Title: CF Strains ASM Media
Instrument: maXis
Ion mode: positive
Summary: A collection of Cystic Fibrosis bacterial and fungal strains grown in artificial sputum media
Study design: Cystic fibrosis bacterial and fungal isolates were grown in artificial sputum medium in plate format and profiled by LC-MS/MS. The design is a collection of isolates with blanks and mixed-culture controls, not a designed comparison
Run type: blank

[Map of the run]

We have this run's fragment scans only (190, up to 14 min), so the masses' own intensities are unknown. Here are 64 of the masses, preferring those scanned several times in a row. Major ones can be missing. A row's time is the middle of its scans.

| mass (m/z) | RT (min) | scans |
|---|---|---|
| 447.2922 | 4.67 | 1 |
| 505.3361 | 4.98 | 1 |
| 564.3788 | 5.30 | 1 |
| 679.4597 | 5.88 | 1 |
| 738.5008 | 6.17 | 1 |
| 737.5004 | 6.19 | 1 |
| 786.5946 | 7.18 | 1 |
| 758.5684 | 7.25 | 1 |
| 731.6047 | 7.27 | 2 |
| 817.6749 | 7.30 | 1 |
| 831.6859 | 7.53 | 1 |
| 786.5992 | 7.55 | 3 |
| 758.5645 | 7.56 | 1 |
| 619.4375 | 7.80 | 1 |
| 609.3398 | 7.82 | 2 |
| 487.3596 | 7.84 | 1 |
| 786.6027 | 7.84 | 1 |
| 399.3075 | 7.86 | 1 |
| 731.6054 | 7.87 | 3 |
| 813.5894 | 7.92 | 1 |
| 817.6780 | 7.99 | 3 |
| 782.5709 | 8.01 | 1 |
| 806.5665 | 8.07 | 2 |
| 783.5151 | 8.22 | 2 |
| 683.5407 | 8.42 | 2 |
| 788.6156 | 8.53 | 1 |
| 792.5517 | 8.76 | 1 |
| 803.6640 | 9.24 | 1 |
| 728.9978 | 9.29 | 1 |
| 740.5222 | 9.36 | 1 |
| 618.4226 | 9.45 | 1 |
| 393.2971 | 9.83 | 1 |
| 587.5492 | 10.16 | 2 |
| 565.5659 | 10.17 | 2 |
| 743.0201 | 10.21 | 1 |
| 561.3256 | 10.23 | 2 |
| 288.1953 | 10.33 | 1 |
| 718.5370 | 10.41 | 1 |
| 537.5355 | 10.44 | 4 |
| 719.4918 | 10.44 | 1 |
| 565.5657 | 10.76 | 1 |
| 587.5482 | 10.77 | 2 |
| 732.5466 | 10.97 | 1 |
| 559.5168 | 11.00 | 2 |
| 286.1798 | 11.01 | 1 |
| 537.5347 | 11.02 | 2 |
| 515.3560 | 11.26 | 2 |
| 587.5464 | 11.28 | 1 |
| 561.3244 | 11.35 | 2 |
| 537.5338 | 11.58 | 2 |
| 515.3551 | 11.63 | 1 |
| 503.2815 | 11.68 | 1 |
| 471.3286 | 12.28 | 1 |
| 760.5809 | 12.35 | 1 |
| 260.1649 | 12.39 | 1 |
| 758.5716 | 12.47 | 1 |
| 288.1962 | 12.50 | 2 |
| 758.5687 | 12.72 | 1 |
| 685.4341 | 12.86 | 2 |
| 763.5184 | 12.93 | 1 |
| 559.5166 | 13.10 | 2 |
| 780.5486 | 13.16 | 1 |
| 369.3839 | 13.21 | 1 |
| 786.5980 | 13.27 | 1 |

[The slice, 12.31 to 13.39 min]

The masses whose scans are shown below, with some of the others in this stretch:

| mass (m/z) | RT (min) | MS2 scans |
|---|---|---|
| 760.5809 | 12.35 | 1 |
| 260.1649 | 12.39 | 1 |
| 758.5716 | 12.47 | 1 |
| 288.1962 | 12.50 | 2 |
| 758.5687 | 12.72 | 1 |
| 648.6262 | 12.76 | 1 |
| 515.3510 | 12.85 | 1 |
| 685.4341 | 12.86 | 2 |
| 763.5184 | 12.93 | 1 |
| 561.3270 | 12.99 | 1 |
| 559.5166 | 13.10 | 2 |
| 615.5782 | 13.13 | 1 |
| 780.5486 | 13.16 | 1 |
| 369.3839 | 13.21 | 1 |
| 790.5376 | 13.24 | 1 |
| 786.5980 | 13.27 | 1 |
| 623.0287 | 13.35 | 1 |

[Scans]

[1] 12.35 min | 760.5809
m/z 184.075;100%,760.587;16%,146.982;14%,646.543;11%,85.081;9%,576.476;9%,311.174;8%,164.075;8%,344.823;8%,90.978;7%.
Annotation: Probably PC 34:1, C42H82NO8P, as [M+H]+.
Peak assignments: m/z 760.587 precursor | m/z 646.543 C40H72NO5+ | m/z 576.476 C32H67NO5P+

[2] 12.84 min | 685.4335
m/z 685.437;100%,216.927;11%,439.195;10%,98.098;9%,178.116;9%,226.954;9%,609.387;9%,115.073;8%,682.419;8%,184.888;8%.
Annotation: Ion formula C42H63NaO4P+; adduct and structure open. This ion alone may not settle the call.

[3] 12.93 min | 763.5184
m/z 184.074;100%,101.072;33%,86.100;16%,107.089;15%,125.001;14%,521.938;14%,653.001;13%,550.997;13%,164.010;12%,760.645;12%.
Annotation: Small ions: 101.072 C4H9N2O+.

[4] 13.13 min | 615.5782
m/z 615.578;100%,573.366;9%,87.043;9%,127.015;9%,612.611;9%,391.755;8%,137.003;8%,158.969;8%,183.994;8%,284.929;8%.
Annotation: Ion formula probably C38H76N2NaO2+. This ion alone may not settle the call.

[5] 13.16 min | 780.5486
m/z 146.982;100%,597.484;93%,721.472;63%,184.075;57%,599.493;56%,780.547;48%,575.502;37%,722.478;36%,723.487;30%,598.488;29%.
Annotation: Probably PC 34:2, C42H80NO8P, as [M+Na]+.
Peak assignments: m/z 780.547 precursor | m/z 722.478 C38H70NNaO8P+ | m/z 721.472 C39H71NaO8P+ | m/z 146.982 C2H5NaO4P+

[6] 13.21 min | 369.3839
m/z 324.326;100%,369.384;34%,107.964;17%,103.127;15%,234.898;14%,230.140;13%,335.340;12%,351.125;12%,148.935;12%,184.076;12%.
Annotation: Ion formula probably C23H49N2O+.

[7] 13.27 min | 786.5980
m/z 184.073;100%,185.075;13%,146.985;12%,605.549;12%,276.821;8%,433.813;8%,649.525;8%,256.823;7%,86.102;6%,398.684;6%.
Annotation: Ion formula probably C44H85NO8P+. Class: Glycerophospholipids.
Peak assignments: m/z 649.525 C43H69O4+ | m/z 605.549 C39H73O4+ | m/z 146.985 C4H4O4P+

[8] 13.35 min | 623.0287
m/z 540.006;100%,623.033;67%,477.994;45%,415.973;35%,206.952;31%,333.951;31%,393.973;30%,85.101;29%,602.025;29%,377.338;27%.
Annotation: Small ions: 85.101 C6H13+.

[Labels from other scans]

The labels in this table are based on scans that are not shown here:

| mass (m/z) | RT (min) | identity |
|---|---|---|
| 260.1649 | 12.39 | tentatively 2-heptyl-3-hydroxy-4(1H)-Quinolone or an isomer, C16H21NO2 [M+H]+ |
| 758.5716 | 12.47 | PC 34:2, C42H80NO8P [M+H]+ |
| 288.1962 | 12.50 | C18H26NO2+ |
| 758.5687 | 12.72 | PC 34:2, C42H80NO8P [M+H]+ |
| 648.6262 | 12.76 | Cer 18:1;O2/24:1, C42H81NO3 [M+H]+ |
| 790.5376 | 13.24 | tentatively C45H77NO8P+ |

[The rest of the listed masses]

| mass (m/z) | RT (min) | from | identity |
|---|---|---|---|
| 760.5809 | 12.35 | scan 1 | likely PC 34:1, C42H82NO8P [M+H]+ |
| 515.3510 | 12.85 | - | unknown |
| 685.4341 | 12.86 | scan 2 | probably C42H63NaO4P+ |
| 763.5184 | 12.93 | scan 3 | unknown |
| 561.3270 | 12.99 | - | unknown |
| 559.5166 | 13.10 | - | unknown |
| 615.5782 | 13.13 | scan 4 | tentatively C38H76N2NaO2+ |
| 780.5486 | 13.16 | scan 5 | likely PC 34:2, C42H80NO8P [M+Na]+ |
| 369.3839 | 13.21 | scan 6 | tentatively C23H49N2O+ |
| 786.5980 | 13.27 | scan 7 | tentatively C44H85NO8P+ |
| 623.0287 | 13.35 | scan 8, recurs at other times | unknown (perhaps background, or a peak's tail) |